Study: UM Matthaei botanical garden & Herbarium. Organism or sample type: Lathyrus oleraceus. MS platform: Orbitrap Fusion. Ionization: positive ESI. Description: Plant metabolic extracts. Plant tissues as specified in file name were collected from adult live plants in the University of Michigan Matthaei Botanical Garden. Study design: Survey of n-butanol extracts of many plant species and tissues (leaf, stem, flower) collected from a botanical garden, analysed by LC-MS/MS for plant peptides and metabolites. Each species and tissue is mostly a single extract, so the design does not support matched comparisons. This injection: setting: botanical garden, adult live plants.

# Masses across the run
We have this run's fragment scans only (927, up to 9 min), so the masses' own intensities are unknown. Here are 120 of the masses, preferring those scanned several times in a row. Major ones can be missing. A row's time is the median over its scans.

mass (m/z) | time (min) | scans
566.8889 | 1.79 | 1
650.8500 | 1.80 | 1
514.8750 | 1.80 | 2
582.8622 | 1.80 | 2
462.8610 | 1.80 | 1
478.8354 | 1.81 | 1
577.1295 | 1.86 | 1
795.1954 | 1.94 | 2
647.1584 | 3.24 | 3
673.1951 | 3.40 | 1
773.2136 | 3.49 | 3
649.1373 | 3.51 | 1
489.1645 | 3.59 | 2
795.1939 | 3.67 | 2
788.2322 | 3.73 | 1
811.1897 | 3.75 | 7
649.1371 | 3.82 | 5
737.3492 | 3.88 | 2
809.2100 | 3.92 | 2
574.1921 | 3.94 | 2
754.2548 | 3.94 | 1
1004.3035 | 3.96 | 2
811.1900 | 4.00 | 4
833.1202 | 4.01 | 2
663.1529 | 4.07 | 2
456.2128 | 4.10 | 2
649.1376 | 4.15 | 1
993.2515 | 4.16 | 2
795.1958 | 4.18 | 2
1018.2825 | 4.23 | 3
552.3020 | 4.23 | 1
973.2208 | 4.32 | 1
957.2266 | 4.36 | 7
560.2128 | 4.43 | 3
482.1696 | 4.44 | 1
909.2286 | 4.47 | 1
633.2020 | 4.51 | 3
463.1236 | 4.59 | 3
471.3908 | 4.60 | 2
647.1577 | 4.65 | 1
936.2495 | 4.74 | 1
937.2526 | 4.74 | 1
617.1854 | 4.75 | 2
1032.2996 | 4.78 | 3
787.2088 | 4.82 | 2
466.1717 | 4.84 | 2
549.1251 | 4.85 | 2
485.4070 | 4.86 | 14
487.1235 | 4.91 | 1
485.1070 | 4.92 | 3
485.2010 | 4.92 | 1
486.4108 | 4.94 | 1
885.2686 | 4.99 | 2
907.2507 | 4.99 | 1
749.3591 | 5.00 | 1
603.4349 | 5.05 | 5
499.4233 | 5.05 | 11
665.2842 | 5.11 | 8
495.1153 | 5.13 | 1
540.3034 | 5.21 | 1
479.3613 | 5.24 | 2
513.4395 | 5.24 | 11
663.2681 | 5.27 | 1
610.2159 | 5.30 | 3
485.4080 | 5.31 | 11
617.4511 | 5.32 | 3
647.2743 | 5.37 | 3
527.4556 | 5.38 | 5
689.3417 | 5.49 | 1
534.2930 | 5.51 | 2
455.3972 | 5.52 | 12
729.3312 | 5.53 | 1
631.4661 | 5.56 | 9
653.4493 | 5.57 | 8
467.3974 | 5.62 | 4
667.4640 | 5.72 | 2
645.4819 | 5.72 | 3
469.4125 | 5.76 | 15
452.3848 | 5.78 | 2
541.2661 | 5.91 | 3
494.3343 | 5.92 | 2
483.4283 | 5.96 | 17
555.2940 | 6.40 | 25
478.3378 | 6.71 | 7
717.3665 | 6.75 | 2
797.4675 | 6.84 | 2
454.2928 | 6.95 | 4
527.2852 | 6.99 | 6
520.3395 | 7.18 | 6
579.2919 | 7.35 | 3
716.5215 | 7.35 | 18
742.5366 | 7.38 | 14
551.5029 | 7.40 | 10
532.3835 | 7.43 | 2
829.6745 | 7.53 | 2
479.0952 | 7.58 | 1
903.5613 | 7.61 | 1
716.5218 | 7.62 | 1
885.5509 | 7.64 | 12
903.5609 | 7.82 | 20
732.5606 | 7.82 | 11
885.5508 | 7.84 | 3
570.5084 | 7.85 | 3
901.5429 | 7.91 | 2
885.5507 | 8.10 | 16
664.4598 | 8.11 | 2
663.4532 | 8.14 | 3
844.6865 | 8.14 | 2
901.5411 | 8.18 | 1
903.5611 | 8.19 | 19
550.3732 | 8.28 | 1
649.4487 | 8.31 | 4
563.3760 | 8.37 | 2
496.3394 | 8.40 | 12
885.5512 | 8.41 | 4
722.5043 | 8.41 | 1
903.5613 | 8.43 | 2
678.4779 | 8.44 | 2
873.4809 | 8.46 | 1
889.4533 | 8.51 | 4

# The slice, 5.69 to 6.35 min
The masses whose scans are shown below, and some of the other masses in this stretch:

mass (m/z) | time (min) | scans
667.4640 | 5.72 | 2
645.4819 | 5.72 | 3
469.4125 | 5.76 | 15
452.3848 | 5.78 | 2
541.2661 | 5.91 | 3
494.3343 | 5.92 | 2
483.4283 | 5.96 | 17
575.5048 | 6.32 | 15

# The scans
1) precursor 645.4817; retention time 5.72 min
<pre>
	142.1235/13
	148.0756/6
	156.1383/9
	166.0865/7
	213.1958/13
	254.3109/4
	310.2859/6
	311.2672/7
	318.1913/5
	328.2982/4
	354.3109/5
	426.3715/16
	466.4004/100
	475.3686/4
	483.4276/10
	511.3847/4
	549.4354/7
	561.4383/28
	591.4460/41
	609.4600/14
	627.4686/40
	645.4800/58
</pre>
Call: Neutral losses: 2 H2O to 609.4600. By mass alone: 142.1235 C8H16NO+. No confident formula. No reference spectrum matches.

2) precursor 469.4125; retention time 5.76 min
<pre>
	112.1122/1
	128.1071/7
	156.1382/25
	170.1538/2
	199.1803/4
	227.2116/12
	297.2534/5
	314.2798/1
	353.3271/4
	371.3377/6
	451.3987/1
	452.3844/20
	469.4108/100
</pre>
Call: C26H53N4O3+; most likely C26H52N4O3 as [M+H]+. No structure assigned. Class: Fatty Acyls.
Annotated peaks:
112.1122: C7H14N+
128.1071: C7H14NO+
156.1382: C9H18NO+
170.1538: C10H20NO+
199.1803: C11H23N2O+
227.2116: C13H27N2O+
297.2534: C17H33N2O2+
314.2798: C17H36N3O2+
353.3271: C20H41N4O+
371.3377: C20H43N4O2+
452.3844: C26H50N3O3+
469.4108: C26H53N4O3+ precursor

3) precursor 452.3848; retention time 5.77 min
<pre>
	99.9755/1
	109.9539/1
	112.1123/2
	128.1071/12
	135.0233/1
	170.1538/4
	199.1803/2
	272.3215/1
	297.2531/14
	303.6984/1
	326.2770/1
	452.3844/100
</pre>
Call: Elutes with scan 2, and together they fit one molecule, C26H52N4O3, as [M+H]+ there and [M+H-NH3]+ here. So this ion is probably C26H50N3O3+.
Annotated peaks:
112.1123: C7H14N+
128.1071: C7H14NO+
170.1538: C10H20NO+
199.1803: C11H23N2O+
297.2531: C17H33N2O2+
452.3844: C26H50N3O3+ precursor

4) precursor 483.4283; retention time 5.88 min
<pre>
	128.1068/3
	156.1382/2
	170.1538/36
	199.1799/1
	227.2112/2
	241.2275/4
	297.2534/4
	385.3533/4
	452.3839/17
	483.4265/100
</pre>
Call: C27H55N4O3+; most likely C27H54N4O3 as [M+H]+. No structure assigned.
Annotated peaks:
128.1068: C7H14NO+
156.1382: C9H18NO+
170.1538: C10H20NO+
199.1799: C11H23N2O+
227.2112: C13H27N2O+
241.2275: C14H29N2O+
297.2534: C17H33N2O2+
385.3533: C21H45N4O2+
452.3839: C26H50N3O3+
483.4265: C27H55N4O3+ precursor

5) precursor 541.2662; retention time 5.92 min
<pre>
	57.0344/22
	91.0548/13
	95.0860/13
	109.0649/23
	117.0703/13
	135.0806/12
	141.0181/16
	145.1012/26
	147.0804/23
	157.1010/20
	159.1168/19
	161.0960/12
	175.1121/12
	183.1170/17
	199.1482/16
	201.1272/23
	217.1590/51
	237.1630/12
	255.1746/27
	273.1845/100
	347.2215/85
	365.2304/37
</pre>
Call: Tentative composition C27H41O11+.
Annotated peaks:
57.0344: C3H5O+
91.0548: C7H7+
95.0860: C7H11+
109.0649: C7H9O+
117.0703: C9H9+
135.0806: C9H11O+
141.0181: C6H5O4+
145.1012: C11H13+
147.0804: C10H11O+
157.1010: C12H13+
159.1168: C12H15+
161.0960: C11H13O+
175.1121: C12H15O+
183.1170: C14H15+
199.1482: C15H19+
201.1272: C14H17O+
217.1590: C15H21O+
237.1630: C18H21+
255.1746: C18H23O+
273.1845: C18H25O2+
347.2215: C21H31O4+

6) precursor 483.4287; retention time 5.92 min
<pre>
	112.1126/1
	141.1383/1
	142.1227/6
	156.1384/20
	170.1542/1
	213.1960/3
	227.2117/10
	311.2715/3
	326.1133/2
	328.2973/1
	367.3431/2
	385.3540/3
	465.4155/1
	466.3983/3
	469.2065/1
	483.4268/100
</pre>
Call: C27H55N4O3+; most likely C27H54N4O3 as [M+H]+. No structure assigned. Class: Fatty Acyls.
Annotated peaks:
112.1126: C7H14N+
141.1383: C8H17N2+
142.1227: C8H16NO+
156.1384: C9H18NO+
170.1542: C10H20NO+
213.1960: C12H25N2O+
227.2117: C13H27N2O+
367.3431: C21H43N4O+
385.3540: C21H45N4O2+
465.4155: C27H53N4O2+
466.3983: C27H52N3O3+
483.4268: C27H55N4O3+ precursor

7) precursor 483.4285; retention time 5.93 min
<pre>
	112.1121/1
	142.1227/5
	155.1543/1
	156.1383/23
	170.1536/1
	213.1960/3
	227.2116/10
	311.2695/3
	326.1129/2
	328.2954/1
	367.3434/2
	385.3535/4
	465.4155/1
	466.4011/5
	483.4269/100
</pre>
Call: C27H55N4O3+; most likely C27H54N4O3 as [M+H]+. No structure assigned. Class: Fatty Acyls.
Annotated peaks:
142.1227: C8H16NO+
156.1383: C9H18NO+
170.1536: C10H20NO+
213.1960: C12H25N2O+
227.2116: C13H27N2O+
311.2695: C18H35N2O2+
328.2954: C18H38N3O2+
367.3434: C21H43N4O+
385.3535: C21H45N4O2+
466.4011: C27H52N3O3+
483.4269: C27H55N4O3+ precursor

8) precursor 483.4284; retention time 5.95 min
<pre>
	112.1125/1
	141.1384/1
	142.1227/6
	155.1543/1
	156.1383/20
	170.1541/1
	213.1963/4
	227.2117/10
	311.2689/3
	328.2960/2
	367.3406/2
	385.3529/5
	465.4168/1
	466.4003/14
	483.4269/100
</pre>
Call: C27H55N4O3+; most likely C27H54N4O3 as [M+H]+. No structure assigned. Class: Fatty Acyls.
Annotated peaks:
112.1125: C7H14N+
141.1384: C8H17N2+
142.1227: C8H16NO+
155.1543: C9H19N2+
156.1383: C9H18NO+
170.1541: C10H20NO+
213.1963: C12H25N2O+
227.2117: C13H27N2O+
311.2689: C18H35N2O2+
328.2960: C18H38N3O2+
385.3529: C21H45N4O2+
465.4168: C27H53N4O2+
466.4003: C27H52N3O3+
483.4269: C27H55N4O3+ precursor

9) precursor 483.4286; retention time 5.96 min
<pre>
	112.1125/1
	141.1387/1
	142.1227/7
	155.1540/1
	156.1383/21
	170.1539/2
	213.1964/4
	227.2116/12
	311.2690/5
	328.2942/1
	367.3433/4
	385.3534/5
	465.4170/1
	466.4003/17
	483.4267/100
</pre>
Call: C27H55N4O3+; most likely C27H54N4O3 as [M+H]+. No structure assigned. Class: Fatty Acyls.
Annotated peaks:
112.1125: C7H14N+
142.1227: C8H16NO+
156.1383: C9H18NO+
170.1539: C10H20NO+
213.1964: C12H25N2O+
227.2116: C13H27N2O+
311.2690: C18H35N2O2+
367.3433: C21H43N4O+
385.3534: C21H45N4O2+
465.4170: C27H53N4O2+
466.4003: C27H52N3O3+
483.4267: C27H55N4O3+ precursor

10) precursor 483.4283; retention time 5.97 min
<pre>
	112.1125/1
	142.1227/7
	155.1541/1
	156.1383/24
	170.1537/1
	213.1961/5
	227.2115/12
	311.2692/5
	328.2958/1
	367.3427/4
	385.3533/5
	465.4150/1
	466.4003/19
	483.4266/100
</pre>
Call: C27H55N4O3+; most likely C27H54N4O3 as [M+H]+. No structure assigned. Class: Fatty Acyls.
Annotated peaks:
112.1125: C7H14N+
142.1227: C8H16NO+
156.1383: C9H18NO+
170.1537: C10H20NO+
213.1961: C12H25N2O+
227.2115: C13H27N2O+
311.2692: C18H35N2O2+
328.2958: C18H38N3O2+
367.3427: C21H43N4O+
385.3533: C21H45N4O2+
465.4150: C27H53N4O2+
466.4003: C27H52N3O3+
483.4266: C27H55N4O3+ precursor

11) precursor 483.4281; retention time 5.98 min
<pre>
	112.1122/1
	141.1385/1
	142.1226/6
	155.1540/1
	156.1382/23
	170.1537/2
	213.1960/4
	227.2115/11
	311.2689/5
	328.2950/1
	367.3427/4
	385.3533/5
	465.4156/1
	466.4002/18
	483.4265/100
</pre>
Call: C27H55N4O3+; most likely C27H54N4O3 as [M+H]+. No structure assigned. Class: Fatty Acyls.
Annotated peaks:
112.1122: C7H14N+
142.1226: C8H16NO+
156.1382: C9H18NO+
170.1537: C10H20NO+
213.1960: C12H25N2O+
227.2115: C13H27N2O+
311.2689: C18H35N2O2+
328.2950: C18H38N3O2+
367.3427: C21H43N4O+
385.3533: C21H45N4O2+
465.4156: C27H53N4O2+
466.4002: C27H52N3O3+
483.4265: C27H55N4O3+ precursor

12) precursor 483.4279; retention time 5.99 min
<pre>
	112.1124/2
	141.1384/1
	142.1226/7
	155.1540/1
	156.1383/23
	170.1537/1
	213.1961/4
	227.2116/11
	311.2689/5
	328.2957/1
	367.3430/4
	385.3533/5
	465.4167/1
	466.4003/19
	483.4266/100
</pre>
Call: C27H55N4O3+; most likely C27H54N4O3 as [M+H]+. No structure assigned. Class: Fatty Acyls.
Annotated peaks:
112.1124: C7H14N+
142.1226: C8H16NO+
156.1383: C9H18NO+
170.1537: C10H20NO+
213.1961: C12H25N2O+
227.2116: C13H27N2O+
311.2689: C18H35N2O2+
328.2957: C18H38N3O2+
367.3430: C21H43N4O+
385.3533: C21H45N4O2+
466.4003: C27H52N3O3+
483.4266: C27H55N4O3+ precursor

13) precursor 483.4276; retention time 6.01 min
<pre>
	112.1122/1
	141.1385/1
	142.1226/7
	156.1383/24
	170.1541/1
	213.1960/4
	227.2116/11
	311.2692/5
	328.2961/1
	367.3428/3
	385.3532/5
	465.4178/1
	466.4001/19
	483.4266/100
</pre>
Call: C27H55N4O3+; most likely C27H54N4O3 as [M+H]+. No structure assigned. Class: Fatty Acyls.
Annotated peaks:
112.1122: C7H14N+
142.1226: C8H16NO+
156.1383: C9H18NO+
170.1541: C10H20NO+
213.1960: C12H25N2O+
227.2116: C13H27N2O+
311.2692: C18H35N2O2+
367.3428: C21H43N4O+
385.3532: C21H45N4O2+
466.4001: C27H52N3O3+
483.4266: C27H55N4O3+ precursor

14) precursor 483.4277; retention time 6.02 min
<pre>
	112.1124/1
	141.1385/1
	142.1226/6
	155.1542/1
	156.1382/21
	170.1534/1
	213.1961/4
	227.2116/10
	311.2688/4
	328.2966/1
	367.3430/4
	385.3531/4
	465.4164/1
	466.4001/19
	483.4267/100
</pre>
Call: C27H55N4O3+; most likely C27H54N4O3 as [M+H]+. No structure assigned. Class: Fatty Acyls.
Annotated peaks:
112.1124: C7H14N+
142.1226: C8H16NO+
156.1382: C9H18NO+
170.1534: C10H20NO+
213.1961: C12H25N2O+
227.2116: C13H27N2O+
311.2688: C18H35N2O2+
328.2966: C18H38N3O2+
367.3430: C21H43N4O+
385.3531: C21H45N4O2+
466.4001: C27H52N3O3+
483.4267: C27H55N4O3+ precursor

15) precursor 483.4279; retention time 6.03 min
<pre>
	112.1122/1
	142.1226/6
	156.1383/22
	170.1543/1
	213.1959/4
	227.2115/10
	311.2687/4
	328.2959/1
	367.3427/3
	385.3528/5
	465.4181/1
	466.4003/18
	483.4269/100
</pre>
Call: C27H55N4O3+; most likely C27H54N4O3 as [M+H]+. No structure assigned. Class: Fatty Acyls.
Annotated peaks:
112.1122: C7H14N+
142.1226: C8H16NO+
156.1383: C9H18NO+
170.1543: C10H20NO+
213.1959: C12H25N2O+
227.2115: C13H27N2O+
311.2687: C18H35N2O2+
328.2959: C18H38N3O2+
367.3427: C21H43N4O+
385.3528: C21H45N4O2+
465.4181: C27H53N4O2+
466.4003: C27H52N3O3+
483.4269: C27H55N4O3+ precursor

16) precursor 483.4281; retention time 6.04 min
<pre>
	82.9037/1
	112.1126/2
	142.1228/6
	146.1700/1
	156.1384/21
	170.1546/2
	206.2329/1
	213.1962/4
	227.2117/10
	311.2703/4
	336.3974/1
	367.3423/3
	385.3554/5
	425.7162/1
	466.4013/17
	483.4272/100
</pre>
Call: C27H55N4O3+; most likely C27H54N4O3 as [M+H]+. No structure assigned. Class: Fatty Acyls.
Annotated peaks:
112.1126: C7H14N+
142.1228: C8H16NO+
156.1384: C9H18NO+
170.1546: C10H20NO+
213.1962: C12H25N2O+
227.2117: C13H27N2O+
311.2703: C18H35N2O2+
367.3423: C21H43N4O+
466.4013: C27H52N3O3+
483.4272: C27H55N4O3+ precursor

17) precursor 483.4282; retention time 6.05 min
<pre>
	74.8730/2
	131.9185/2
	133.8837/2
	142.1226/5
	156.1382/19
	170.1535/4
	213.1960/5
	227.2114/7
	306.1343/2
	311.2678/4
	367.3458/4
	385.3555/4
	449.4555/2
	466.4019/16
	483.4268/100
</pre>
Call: C27H55N4O3+; most likely C27H54N4O3 as [M+H]+. No structure assigned. Class: Fatty Acyls.
Annotated peaks:
142.1226: C8H16NO+
156.1382: C9H18NO+
170.1535: C10H20NO+
213.1960: C12H25N2O+
227.2114: C13H27N2O+
466.4019: C27H52N3O3+
483.4268: C27H55N4O3+ precursor

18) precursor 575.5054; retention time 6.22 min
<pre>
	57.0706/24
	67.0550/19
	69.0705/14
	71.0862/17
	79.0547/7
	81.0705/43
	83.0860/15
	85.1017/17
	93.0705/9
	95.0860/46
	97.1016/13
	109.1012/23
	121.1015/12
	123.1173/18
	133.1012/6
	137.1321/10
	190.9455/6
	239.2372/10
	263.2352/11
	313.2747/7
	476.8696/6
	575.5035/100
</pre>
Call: C37H67O4+; most likely C37H68O5 as [M+H-H2O]+. No structure assigned. Class: Glycerolipids.
Annotated peaks:
57.0706: C4H9+
67.0550: C5H7+
69.0705: C5H9+
71.0862: C5H11+
79.0547: C6H7+
81.0705: C6H9+
83.0860: C6H11+
85.1017: C6H13+
93.0705: C7H9+
95.0860: C7H11+
97.1016: C7H13+
109.1012: C8H13+
121.1015: C9H13+
123.1173: C9H15+
133.1012: C10H13+
137.1321: C10H17+
239.2372: C16H31O+
313.2747: C19H37O3+
575.5035: C37H67O4+ precursor

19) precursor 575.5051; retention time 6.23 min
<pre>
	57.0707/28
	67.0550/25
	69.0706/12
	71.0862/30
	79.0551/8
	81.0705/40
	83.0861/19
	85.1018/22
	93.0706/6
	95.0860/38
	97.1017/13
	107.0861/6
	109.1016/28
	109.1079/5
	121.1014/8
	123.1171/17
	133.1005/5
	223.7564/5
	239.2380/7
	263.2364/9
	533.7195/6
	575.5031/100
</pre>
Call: C37H67O4+; most likely C37H68O5 as [M+H-H2O]+. No structure assigned. Class: Glycerolipids.
Annotated peaks:
57.0707: C4H9+
67.0550: C5H7+
69.0706: C5H9+
71.0862: C5H11+
79.0551: C6H7+
81.0705: C6H9+
83.0861: C6H11+
85.1018: C6H13+
93.0706: C7H9+
95.0860: C7H11+
97.1017: C7H13+
107.0861: C8H11+
109.1016: C8H13+
121.1014: C9H13+
123.1171: C9H15+
133.1005: C10H13+
239.2380: C16H31O+
263.2364: C18H31O+
575.5031: C37H67O4+ precursor

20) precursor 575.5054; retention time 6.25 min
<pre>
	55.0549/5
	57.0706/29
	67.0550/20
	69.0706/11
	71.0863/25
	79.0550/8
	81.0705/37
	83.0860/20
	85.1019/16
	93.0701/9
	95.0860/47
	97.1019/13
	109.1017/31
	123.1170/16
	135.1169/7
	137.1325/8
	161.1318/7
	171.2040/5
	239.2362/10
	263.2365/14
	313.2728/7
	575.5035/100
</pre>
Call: C37H67O4+; most likely C37H68O5 as [M+H-H2O]+. No structure assigned. Class: Glycerolipids.
Annotated peaks:
55.0549: C4H7+
57.0706: C4H9+
67.0550: C5H7+
69.0706: C5H9+
71.0863: C5H11+
79.0550: C6H7+
81.0705: C6H9+
83.0860: C6H11+
85.1019: C6H13+
93.0701: C7H9+
95.0860: C7H11+
97.1019: C7H13+
109.1017: C8H13+
123.1170: C9H15+
135.1169: C10H15+
137.1325: C10H17+
161.1318: C12H17+
239.2362: C16H31O+
263.2365: C18H31O+
313.2728: C19H37O3+
575.5035: C37H67O4+ precursor

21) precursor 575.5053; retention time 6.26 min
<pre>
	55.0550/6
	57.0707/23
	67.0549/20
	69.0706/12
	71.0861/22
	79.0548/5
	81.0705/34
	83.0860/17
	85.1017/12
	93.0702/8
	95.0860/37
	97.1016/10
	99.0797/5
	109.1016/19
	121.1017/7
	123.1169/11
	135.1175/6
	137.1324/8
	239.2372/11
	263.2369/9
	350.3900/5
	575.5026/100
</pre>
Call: C37H67O4+; most likely C37H68O5 as [M+H-H2O]+. No structure assigned. Class: Glycerolipids.
Annotated peaks:
55.0550: C4H7+
57.0707: C4H9+
67.0549: C5H7+
69.0706: C5H9+
71.0861: C5H11+
79.0548: C6H7+
81.0705: C6H9+
83.0860: C6H11+
85.1017: C6H13+
93.0702: C7H9+
95.0860: C7H11+
97.1016: C7H13+
99.0797: C6H11O+
109.1016: C8H13+
121.1017: C9H13+
123.1169: C9H15+
135.1175: C10H15+
137.1324: C10H17+
239.2372: C16H31O+
263.2369: C18H31O+
575.5026: C37H67O4+ precursor

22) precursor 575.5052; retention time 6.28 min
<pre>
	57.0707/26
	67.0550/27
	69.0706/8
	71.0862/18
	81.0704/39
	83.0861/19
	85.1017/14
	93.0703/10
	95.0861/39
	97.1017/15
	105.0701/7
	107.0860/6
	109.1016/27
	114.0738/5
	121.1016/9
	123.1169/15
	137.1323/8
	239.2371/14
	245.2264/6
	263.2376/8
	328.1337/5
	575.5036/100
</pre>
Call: C37H67O4+; most likely C37H68O5 as [M+H-H2O]+. No structure assigned. Class: Glycerolipids.
Annotated peaks:
57.0707: C4H9+
67.0550: C5H7+
69.0706: C5H9+
71.0862: C5H11+
81.0704: C6H9+
83.0861: C6H11+
85.1017: C6H13+
93.0703: C7H9+
95.0861: C7H11+
97.1017: C7H13+
105.0701: C8H9+
107.0860: C8H11+
109.1016: C8H13+
121.1016: C9H13+
123.1169: C9H15+
137.1323: C10H17+
239.2371: C16H31O+
245.2264: C18H29+
263.2376: C18H31O+
575.5036: C37H67O4+ precursor

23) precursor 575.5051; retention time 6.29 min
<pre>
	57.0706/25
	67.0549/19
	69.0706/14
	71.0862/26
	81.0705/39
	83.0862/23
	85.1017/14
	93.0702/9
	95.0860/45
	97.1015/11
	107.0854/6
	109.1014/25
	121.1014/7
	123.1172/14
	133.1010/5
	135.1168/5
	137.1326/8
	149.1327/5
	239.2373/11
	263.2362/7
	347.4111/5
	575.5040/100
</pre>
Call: C37H67O4+; most likely C37H68O5 as [M+H-H2O]+. No structure assigned. Class: Glycerolipids.
Annotated peaks:
57.0706: C4H9+
67.0549: C5H7+
69.0706: C5H9+
71.0862: C5H11+
81.0705: C6H9+
83.0862: C6H11+
85.1017: C6H13+
93.0702: C7H9+
95.0860: C7H11+
97.1015: C7H13+
107.0854: C8H11+
109.1014: C8H13+
121.1014: C9H13+
123.1172: C9H15+
133.1010: C10H13+
135.1168: C10H15+
137.1326: C10H17+
149.1327: C11H17+
239.2373: C16H31O+
263.2362: C18H31O+
575.5040: C37H67O4+ precursor

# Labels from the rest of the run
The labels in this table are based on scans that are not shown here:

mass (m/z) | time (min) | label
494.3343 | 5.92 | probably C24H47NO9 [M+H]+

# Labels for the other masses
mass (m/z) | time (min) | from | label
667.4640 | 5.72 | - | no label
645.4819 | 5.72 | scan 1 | no label
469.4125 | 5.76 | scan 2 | probably C26H52N4O3 [M+H]+
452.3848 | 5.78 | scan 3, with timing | probably [M+H-NH3]+ of the molecule that gives 469.4125 (C26H52N4O3)
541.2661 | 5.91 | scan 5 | tentatively C27H41O11+
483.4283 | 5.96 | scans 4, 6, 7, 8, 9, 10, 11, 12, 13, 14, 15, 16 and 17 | probably C27H54N4O3 [M+H]+
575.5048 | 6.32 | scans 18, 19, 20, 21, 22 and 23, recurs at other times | probably C37H68O5 [M+H-H2O]+ (perhaps background, or a peak's tail)

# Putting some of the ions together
- At 5.76 min, 2 masses probably come from one molecule, C26H52N4O3: 469.4125 [M+H]+ and 452.3848 [M+H-NH3]+.